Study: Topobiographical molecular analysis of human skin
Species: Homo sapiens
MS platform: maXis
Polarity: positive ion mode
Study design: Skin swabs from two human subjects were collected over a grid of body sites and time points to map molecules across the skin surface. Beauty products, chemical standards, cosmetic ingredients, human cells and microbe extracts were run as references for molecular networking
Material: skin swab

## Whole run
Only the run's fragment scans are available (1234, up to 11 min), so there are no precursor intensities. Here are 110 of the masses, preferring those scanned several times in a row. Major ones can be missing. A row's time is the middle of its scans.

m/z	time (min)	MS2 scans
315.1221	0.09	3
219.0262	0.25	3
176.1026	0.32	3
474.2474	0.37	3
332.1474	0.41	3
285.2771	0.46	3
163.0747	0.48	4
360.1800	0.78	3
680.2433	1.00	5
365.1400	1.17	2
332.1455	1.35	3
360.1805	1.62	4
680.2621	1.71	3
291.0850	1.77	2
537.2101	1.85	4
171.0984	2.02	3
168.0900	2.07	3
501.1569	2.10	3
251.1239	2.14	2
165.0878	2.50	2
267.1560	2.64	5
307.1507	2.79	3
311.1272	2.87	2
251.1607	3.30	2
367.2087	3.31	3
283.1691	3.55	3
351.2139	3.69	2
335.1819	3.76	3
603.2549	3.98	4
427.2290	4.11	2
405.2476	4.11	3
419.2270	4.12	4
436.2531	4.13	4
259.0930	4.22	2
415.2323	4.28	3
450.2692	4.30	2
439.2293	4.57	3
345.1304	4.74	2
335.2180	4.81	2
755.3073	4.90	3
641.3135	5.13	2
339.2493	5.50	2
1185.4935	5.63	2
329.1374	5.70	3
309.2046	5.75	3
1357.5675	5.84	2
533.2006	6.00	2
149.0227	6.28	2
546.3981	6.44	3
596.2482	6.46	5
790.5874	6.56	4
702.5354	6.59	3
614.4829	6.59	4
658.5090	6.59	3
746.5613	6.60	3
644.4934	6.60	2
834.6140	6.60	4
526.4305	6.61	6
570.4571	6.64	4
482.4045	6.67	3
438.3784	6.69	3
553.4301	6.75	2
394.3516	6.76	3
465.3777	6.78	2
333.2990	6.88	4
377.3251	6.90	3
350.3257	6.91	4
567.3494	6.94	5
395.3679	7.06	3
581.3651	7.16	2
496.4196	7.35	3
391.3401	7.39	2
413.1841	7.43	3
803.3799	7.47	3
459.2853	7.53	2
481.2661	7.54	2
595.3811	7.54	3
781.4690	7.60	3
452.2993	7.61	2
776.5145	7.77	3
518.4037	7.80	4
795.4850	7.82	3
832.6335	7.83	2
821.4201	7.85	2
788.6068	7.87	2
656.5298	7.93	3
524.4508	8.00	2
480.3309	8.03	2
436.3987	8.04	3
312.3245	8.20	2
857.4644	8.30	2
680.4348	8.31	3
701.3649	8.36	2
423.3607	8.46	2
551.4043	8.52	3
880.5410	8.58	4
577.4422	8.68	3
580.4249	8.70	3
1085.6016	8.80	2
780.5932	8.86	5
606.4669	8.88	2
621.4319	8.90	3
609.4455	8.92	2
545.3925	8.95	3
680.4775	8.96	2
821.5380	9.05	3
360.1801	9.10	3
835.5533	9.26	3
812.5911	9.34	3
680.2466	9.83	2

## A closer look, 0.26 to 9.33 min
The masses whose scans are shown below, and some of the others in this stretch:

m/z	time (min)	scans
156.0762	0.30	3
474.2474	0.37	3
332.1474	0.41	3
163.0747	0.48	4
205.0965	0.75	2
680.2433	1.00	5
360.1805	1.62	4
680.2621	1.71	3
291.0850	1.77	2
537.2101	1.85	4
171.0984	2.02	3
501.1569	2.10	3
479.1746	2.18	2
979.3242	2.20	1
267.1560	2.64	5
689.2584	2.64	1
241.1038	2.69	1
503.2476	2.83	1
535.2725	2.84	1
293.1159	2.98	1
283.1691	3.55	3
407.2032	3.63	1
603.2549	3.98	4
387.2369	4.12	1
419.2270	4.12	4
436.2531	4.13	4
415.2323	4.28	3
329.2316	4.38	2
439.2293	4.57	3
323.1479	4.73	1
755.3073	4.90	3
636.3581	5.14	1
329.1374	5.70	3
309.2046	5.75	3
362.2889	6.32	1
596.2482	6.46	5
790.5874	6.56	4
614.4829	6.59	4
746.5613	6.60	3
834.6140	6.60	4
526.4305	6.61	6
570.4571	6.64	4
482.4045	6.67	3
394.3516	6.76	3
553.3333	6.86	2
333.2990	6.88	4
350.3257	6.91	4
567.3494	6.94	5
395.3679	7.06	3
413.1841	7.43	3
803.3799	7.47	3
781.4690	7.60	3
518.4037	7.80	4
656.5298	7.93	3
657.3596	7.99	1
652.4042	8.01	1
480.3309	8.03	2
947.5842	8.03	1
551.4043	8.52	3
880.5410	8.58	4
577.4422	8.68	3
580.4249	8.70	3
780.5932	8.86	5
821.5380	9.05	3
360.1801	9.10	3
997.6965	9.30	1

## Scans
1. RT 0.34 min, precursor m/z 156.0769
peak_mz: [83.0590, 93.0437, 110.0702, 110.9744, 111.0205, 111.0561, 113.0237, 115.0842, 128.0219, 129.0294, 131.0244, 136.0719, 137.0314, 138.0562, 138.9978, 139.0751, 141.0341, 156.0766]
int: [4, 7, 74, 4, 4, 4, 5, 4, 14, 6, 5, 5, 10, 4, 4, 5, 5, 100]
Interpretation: C6H10N3O2+; most likely C6H9N3O2 as [M+H]+. No structure assigned.
Peak assignments: 156.0766 precursor; 111.0561 C5H7N2O+ loss of CH3NO; 110.0702 C5H8N3+ loss of CH2O2; 93.0437 C5H5N2+ loss of CH5NO2; 83.0590 C4H7N2+ loss of C2H3NO2
Chance of each structure for C6H9N3O2 [M+H]+: histidine, NC(Cc1c[nH]cn1)C(=O)O 35%; none of these 65%

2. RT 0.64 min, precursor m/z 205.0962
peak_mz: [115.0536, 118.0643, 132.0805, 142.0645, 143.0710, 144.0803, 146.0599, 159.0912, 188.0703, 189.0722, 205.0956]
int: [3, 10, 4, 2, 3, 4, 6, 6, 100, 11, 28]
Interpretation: [M+H]+ of C11H12N2O2: Tryptophan, NC(Cc1c[nH]c2ccccc12)C(=O)O.
Peak assignments: 205.0956 precursor; 188.0703 C11H10NO2+ loss of NH3; 159.0912 C10H11N2+ tryptophan immonium; 146.0599 C9H8NO+ loss of C2H5NO; 144.0803 C10H10N+ loss of CH3NO2; 132.0805 C9H10N+ (*Cc1c[nH]c2ccccc12); 118.0643 C8H8N+ (*c1c[nH]c2ccccc12)
Chance of each structure for C11H12N2O2 [M+H]+: Tryptophan, NC(Cc1c[nH]c2ccccc12)C(=O)O 91%; none of these 9%

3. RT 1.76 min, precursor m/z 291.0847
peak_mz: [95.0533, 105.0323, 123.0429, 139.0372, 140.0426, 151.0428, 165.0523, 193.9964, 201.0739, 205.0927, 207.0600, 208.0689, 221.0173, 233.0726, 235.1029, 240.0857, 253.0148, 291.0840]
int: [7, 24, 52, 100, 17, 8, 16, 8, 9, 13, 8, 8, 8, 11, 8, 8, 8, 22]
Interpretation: Composition C15H15O6+; not identified further. Likely class: Flavonoids.
Peak assignments: 291.0840 precursor; 165.0523 C9H9O3+; 139.0372 C7H7O3+; 123.0429 C7H7O2+; 105.0323 C7H5O+
Chance of each structure for C15H14O6 [M+H]+: epicatechin, Oc1cc(O)c2c(c1)OC(c1ccc(O)c(O)c1)C(O)C2 26%; Robinetinidol, Oc1ccc2c(c1)OC(c1cc(O)c(O)c(O)c1)C(O)C2 5%; 3`,4,4`,5,7-Pentahydroxyflavan, Oc1cc(O)c2c(c1)OC(c1ccc(O)c(O)c1)CC2O 5%; 2-(2,3-dihydroxyphenyl)-3,4-dihydro-2H-chromene-3,5,7-triol, Oc1cc(O)c2c(c1)OC(c1cccc(O)c1O)C(O)C2 4%; none of these 60%

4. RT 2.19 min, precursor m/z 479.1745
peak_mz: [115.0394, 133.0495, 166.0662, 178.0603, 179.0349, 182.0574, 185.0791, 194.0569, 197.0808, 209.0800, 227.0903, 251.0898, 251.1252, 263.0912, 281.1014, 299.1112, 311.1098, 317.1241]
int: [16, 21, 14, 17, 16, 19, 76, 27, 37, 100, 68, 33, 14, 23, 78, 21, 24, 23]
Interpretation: [M+H]+ of C20H30O13; probably Kelampayoside A, COc1cc(OC2OC(COC3OCC(O)(CO)C3O)C(O)C(O)C2O)cc(OC)c1OC or a near isomer.
Peak assignments: 317.1241 C14H21O8+; 311.1098 C15H19O7+; 299.1112 C14H19O7+; 281.1014 C14H17O6+; 263.0912 C14H15O5+; 251.1252 C14H19O4+; 251.0898 C13H15O5+; 227.0903 C11H15O5+; 209.0800 C11H13O4+; 197.0808 C10H13O4+; 185.0791 C9H13O4+; 179.0349 C9H7O4+; 133.0495 C5H9O4+; 115.0394 C5H7O3+
Chance of each structure for C20H30O13 [M+H]+: Kelampayoside A, COc1cc(OC2OC(COC3OCC(O)(CO)C3O)C(O)C(O)C2O)cc(OC)c1OC 24%; COc1cc(OC2OC(COC3OCC(O)C(O)C3O)C(O)C(O)C2O)cc(OC)c1OC 3%; none of these 73%

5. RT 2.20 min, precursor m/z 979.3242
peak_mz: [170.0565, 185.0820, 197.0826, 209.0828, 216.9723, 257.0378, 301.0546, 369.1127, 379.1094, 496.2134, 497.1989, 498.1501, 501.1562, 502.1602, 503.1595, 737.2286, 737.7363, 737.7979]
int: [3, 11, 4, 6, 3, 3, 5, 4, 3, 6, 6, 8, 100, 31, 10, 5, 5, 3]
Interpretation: Appears at about the same time as scan 4, and together they fit one molecule, C20H30O13, as [M+H]+ there and [2M+Na]+ here. The ion is then C40H60NaO26+.
Peak assignments: 185.0820 C9H13O4+

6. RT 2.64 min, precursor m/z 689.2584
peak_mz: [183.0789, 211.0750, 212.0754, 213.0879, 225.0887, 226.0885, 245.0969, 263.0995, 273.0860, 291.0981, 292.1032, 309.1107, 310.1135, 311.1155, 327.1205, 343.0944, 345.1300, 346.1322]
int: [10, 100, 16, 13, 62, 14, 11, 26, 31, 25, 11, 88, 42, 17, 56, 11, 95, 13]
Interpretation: Composition C38H41O12+; not identified further.
Peak assignments: 345.1300 C19H21O6+; 343.0944 C22H15O4+; 327.1205 C19H19O5+; 309.1107 C19H17O4+; 291.0981 C19H15O3+; 245.0969 C18H13O+; 225.0887 C15H13O2+; 213.0879 C14H13O2+; 211.0750 C14H11O2+; 183.0789 C13H11O+

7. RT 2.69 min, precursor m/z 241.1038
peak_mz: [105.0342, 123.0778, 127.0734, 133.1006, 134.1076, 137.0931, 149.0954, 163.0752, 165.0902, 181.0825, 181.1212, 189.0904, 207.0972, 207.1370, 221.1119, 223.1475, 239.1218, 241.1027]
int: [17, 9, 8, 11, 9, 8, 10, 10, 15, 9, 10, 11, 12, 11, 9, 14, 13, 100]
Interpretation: C10H18NaO5+; most likely C10H18O5 as [M+Na]+. No structure assigned. This ion alone may not settle the call.
Peak assignments: 241.1027 precursor; 181.0825 C8H14NaO3+ loss of C2H4O2; 165.0902 C10H13O2+; 163.0752 C10H11O2+; 149.0954 C10H13O+; 137.0931 C7H14NaO+; 123.0778 C6H12NaO+; 105.0342 C7H5O+

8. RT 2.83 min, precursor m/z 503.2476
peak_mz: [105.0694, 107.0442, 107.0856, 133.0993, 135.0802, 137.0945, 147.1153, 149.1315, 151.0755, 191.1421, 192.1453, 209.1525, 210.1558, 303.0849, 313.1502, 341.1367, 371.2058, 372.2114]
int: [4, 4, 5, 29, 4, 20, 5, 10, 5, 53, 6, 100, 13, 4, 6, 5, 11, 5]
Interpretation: C24H39O11+; most likely C24H38O11 as [M+H]+. No structure assigned. Likely class: Fatty Acyls.
Peak assignments: 371.2058 C19H31O7+; 313.1502 C12H25O9+; 209.1525 C13H21O2+; 191.1421 C13H19O+; 151.0755 C9H11O2+; 149.1315 C11H17+; 147.1153 C11H15+; 137.0945 C9H13O+; 135.0802 C9H11O+; 133.0993 C10H13+; 107.0856 C8H11+
Chance of each structure for C24H38O11 [M+H]+: CC1=C(C=CC(C)OC2OC(COC3OCC(O)C(O)C3O)C(O)C(O)C2O)C(C)(C)CC(=O)C1 24%; CC1=CC(=O)CC(C)(C)C1C=CC(C)OC1OC(COC2OC(CO)C(O)C2O)C(O)C(O)C1O 7%; CC1=C(C=CC(C)OC2OC(CO)C(O)C(O)C2OC2OCC(O)(CO)C2O)C(C)(C)CC(=O)C1 5%; 3-Oxo-alpha-ionol 9-[apiosyl-(1->6)-glucoside], CC1=CC(=O)CC(C)(C)C1C=CC(C)OC1OC(COC2OCC(O)(CO)C2O)C(O)C(O)C1O 3%; none of these 61%

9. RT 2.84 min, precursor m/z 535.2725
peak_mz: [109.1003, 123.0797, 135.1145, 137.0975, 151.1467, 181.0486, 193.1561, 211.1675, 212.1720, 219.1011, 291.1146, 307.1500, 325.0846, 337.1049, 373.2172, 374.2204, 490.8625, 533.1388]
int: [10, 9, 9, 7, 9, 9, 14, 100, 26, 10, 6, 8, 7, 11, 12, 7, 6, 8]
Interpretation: Best ion formula, uncertain: C25H43O12+.
Peak assignments: 373.2172 C19H33O7+; 291.1146 C23H15+; 219.1011 C13H15O3+; 211.1675 C13H23O2+; 193.1561 C13H21O+; 181.0486 C9H9O4+; 151.1467 C11H19+; 135.1145 C10H15+; 123.0797 C8H11O+; 109.1003 C8H13+

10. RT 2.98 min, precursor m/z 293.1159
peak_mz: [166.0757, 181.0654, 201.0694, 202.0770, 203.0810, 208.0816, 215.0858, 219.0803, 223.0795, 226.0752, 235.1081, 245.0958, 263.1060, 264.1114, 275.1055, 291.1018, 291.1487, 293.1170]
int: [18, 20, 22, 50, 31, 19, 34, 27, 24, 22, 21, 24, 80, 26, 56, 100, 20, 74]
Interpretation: Best ion formula, uncertain: C19H17O3+.
Peak assignments: 293.1170 precursor; 275.1055 C19H15O2+ loss of H2O; 263.1060 C18H15O2+ loss of CH2O; 245.0958 C18H13O+ loss of CH4O2; 235.1081 C17H15O+ loss of C2H2O2; 219.0803 C16H11O+ loss of C3H6O2; 215.0858 C17H11+ loss of C2H6O3; 201.0694 C16H9+ loss of C3H8O3; 181.0654 C13H9O+
Chance of each structure for C19H16O3 [M+H]+: Cc1cc2c3c(ccc2c2ccccc12)C(O)C(O)C1OC31 14%; none of these 86%

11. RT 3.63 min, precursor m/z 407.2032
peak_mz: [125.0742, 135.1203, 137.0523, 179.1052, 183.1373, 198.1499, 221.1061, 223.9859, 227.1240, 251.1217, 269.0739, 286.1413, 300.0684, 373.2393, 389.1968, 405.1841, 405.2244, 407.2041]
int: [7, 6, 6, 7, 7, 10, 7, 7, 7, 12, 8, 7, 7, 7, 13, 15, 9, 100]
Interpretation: Best ion formula, uncertain: C20H32NaO7+. The call may need more than this one scan.

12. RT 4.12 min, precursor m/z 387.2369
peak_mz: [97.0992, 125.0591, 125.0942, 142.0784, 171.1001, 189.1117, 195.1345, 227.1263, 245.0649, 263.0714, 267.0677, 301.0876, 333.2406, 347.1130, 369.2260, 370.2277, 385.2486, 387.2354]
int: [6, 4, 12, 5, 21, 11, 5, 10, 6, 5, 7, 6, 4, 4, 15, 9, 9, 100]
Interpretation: Composition C20H35O7+; not identified further. This ion alone may not settle the call.
Peak assignments: 387.2354 precursor; 369.2260 C20H33O6+ loss of H2O; 245.0649 C10H13O7+; 227.1263 C12H19O4+; 195.1345 C12H19O2+; 189.1117 C9H17O4+; 171.1001 C9H15O3+; 125.0942 C8H13O+; 125.0591 C7H9O2+; 97.0992 C7H13+

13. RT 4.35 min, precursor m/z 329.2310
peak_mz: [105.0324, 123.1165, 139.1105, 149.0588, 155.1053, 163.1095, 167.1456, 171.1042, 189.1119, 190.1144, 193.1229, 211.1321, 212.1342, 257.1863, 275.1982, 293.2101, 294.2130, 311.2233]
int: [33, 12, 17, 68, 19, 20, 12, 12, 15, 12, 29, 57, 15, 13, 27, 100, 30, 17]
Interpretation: Composition C18H33O5+; not identified further.
Peak assignments: 311.2233 C18H31O4+ loss of H2O; 293.2101 C18H29O3+ loss of 2 H2O; 275.1982 C18H27O2+ loss of 3 H2O; 257.1863 C18H25O+; 211.1321 C12H19O3+; 189.1119 C9H17O4+; 163.1095 C11H15O+; 155.1053 C9H15O2+; 149.0588 C9H9O2+; 139.1105 C9H15O+; 123.1165 C9H15+; 105.0324 C7H5O+

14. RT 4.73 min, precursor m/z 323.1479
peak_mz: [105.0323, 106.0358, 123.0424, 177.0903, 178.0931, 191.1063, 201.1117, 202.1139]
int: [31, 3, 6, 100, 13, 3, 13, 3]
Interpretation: C17H23O6+; most likely C17H22O6 as [M+H]+. No structure assigned.
Peak assignments: 201.1117 C10H17O4+; 177.0903 C11H13O2+; 123.0424 C7H7O2+; 105.0323 C7H5O+

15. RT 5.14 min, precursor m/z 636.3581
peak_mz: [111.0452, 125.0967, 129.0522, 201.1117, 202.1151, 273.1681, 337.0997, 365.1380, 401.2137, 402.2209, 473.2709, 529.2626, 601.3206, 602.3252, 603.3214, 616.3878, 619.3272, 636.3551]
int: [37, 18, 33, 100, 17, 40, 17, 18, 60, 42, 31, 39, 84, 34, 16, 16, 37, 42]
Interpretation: C30H54NO13+; most likely C30H50O13 as [M+NH4]+. No structure assigned.
Peak assignments: 636.3551 precursor; 619.3272 C30H51O13+ loss of NH3; 601.3206 C30H49O12+ loss of H2O + NH3; 473.2709 C24H41O9+; 401.2137 C20H33O8+; 365.1380 C15H25O10+; 273.1681 C14H25O5+; 201.1117 C10H17O4+; 129.0522 C6H9O3+; 125.0967 C8H13O+; 111.0452 C6H7O2+
Chance of each structure for C30H50O13 [M+NH4]+: O=C(O)CCCCC(=O)OCCCCOC(=O)CCCCC(=O)OCCCCOC(=O)CCCCC(=O)OCCCCO (in silico) 10%; none of these 90%

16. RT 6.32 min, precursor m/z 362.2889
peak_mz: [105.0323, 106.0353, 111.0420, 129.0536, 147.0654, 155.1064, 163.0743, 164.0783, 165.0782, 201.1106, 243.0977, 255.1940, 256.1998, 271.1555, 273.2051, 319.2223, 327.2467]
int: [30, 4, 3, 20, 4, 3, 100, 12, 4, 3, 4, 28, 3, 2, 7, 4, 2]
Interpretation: C19H40NO5+; most likely C19H36O5 as [M+NH4]+. No structure assigned.
Peak assignments: 273.2051 C15H29O4+ loss of C4H11NO; 163.0743 C10H11O2+; 129.0536 C6H9O3+; 105.0323 C7H5O+

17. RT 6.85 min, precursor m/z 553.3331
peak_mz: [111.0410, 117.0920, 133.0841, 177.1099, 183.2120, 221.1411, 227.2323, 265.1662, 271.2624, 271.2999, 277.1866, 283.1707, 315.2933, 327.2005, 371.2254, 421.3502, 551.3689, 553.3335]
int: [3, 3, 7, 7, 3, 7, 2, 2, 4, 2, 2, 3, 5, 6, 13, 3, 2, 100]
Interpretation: C28H50NaO9+; most likely C28H50O9 as [M+Na]+. No structure assigned. Likely class: Fatty Acyls. This ion alone may not settle the call.
Peak assignments: 553.3335 precursor; 371.2254 C16H35O9+; 327.2005 C14H31O8+; 271.2999 C18H39O+; 271.2624 C17H35O2+; 265.1662 C12H25O6+; 177.1099 C8H17O4+; 133.0841 C6H13O3+; 117.0920 C6H13O2+; 111.0410 C4H8NaO2+

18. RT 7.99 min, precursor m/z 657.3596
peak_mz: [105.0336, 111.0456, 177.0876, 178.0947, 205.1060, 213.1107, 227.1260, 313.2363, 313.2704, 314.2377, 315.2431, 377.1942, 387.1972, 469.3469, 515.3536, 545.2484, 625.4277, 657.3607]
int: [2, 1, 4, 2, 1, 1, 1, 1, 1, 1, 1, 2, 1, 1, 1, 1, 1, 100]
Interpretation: C35H54NaO10+; most likely C35H54O10 as [M+Na]+. No structure assigned. This ion alone may not settle the call.
Peak assignments: 657.3607 precursor; 313.2704 C19H37O3+; 205.1060 C9H17O5+; 177.0876 C9H14NaO2+; 105.0336 C7H5O+

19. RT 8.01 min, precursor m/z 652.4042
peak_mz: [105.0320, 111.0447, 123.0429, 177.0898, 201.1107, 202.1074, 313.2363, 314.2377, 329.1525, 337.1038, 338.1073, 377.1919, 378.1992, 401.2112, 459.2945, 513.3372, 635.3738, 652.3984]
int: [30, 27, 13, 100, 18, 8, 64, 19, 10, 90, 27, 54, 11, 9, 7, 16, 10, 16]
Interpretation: Elutes with scan 18, and the two masses fit one molecule, C35H54O10, as [M+Na]+ there and [M+NH4]+ here. That would make the ion C35H58NO10+.
Peak assignments: 652.3984 precursor; 635.3738 C35H55O10+ loss of NH3; 513.3372 C28H49O8+; 459.2945 C24H43O8+; 401.2112 C20H33O8+; 377.1919 C21H29O6+; 337.1038 C20H17O5+; 329.1525 C23H21O2+; 313.2363 C18H33O4+; 202.1074 C9H16NO4+; 201.1107 C10H17O4+; 177.0898 C11H13O2+; 123.0429 C7H7O2+; 111.0447 C6H7O2+; 105.0320 C7H5O+

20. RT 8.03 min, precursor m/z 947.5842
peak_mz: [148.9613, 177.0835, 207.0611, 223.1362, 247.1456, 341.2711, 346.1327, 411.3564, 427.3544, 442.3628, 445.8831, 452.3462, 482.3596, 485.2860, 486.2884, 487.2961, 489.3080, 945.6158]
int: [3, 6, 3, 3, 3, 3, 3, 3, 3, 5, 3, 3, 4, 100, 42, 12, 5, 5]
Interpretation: Composition C54H84NaO12+; not identified further.

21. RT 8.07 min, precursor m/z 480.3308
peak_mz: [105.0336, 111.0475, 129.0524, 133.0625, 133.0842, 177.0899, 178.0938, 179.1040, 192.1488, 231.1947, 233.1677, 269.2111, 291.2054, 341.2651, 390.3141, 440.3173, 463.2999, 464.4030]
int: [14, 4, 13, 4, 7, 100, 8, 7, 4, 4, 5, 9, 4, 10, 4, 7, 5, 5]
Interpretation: C27H46NO6+; most likely C27H42O6 as [M+NH4]+. No structure assigned. A better scan would help confirm this.
Peak assignments: 463.2999 C27H43O6+ loss of NH3; 341.2651 C20H37O4+; 269.2111 C16H29O3+; 231.1947 C13H27O3+; 179.1040 C11H15O2+; 177.0899 C11H13O2+; 133.0625 C9H9O+; 129.0524 C6H9O3+; 105.0336 C7H5O+

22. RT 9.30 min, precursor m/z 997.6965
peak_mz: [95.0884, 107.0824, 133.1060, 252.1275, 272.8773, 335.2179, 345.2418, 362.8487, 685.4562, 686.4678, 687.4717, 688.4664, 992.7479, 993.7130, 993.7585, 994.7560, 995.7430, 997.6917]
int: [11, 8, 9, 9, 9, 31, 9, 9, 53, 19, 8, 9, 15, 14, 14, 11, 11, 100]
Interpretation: Best ion formula, uncertain: C57H98NaO12+.

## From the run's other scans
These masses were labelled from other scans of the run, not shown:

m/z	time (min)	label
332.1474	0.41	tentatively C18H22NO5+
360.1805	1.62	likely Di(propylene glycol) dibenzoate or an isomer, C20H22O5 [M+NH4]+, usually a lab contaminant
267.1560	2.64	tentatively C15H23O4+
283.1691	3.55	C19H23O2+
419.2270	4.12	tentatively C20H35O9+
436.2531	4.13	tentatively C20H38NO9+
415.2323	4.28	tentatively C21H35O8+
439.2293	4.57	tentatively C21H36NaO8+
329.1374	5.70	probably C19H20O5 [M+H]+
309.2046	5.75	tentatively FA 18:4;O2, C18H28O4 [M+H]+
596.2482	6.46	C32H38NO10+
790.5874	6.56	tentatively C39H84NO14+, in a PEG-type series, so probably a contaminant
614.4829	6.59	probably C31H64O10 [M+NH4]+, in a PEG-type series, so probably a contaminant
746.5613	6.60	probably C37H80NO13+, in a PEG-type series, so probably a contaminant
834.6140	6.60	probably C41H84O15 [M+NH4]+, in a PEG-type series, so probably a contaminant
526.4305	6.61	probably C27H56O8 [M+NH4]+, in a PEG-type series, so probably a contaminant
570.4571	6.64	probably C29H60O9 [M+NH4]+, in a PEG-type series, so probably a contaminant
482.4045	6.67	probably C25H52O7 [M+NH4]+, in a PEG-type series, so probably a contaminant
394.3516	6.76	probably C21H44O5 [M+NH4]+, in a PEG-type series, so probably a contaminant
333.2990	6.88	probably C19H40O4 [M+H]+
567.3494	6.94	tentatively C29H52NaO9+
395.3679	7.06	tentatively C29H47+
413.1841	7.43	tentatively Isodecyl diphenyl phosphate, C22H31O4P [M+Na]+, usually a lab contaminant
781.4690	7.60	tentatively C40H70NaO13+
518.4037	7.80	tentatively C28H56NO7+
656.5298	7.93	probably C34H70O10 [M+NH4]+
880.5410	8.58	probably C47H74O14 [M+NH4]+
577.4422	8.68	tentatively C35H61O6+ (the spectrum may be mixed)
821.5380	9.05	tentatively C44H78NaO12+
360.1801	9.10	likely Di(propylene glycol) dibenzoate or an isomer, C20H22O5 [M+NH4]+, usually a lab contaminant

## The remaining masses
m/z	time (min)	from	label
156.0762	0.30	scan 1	probably C6H9N3O2 [M+H]+
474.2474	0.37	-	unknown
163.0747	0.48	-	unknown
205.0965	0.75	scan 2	Tryptophan, C11H12N2O2 [M+H]+
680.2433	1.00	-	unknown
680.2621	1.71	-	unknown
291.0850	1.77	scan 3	C15H15O6+
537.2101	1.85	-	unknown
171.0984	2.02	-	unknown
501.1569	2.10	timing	probably [M+Na]+ of the molecule that gives 479.1746 (likely Kelampayoside A or an isomer)
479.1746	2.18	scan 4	likely Kelampayoside A or an isomer, C20H30O13 [M+H]+
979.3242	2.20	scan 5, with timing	probably [2M+Na]+ of the molecule that gives 479.1746 (likely Kelampayoside A or an isomer)
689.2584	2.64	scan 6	C38H41O12+
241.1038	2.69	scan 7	probably C10H18O5 [M+Na]+
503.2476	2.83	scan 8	probably C24H38O11 [M+H]+
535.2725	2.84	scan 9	tentatively C25H43O12+
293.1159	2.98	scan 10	tentatively C19H17O3+
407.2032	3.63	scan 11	tentatively C20H32NaO7+
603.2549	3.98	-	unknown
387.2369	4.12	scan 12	probably C20H35O7+
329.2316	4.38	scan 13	C18H33O5+
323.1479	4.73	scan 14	probably C17H22O6 [M+H]+
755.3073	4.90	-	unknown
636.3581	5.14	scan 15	probably C30H50O13 [M+NH4]+
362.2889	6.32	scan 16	probably C19H36O5 [M+NH4]+
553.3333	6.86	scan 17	probably C28H50O9 [M+Na]+
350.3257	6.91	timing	probably [M+NH4]+ of the molecule that gives 333.2990 (C19H40O4)
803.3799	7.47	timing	probably [2M+Na]+ of the molecule that gives 413.1841 (tentatively Isodecyl diphenyl phosphate), usually a lab contaminant
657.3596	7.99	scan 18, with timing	probably [M+Na]+ of the molecule that gives 652.4042 (C35H54O10)
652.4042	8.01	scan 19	probably C35H54O10 [M+NH4]+
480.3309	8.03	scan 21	probably C27H42O6 [M+NH4]+
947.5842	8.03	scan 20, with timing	probably [2M+Na]+ of the molecule that gives 480.3309 (C27H42O6)
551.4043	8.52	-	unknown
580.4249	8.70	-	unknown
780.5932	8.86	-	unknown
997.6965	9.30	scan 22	tentatively C57H98NaO12+

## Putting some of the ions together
- At 2.18 min, 3 masses probably come from one molecule, likely Kelampayoside A or an isomer (C20H30O13): 479.1746 [M+H]+, 501.1569 [M+Na]+ and 979.3242 [2M+Na]+.
- At 6.88 min, 2 masses probably come from one molecule, C19H40O4: 333.2990 [M+H]+ and 350.3257 [M+NH4]+.
- At 7.43 min, 2 masses probably come from one molecule, tentatively Isodecyl diphenyl phosphate (C22H31O4P), usually a lab contaminant: 413.1841 [M+Na]+ and 803.3799 [2M+Na]+.
- At 8.01 min, 2 masses probably come from one molecule, C35H54O10: 652.4042 [M+NH4]+ and 657.3596 [M+Na]+.
- At 8.03 min, 2 masses probably come from one molecule, C27H42O6: 480.3309 [M+NH4]+ and 947.5842 [2M+Na]+.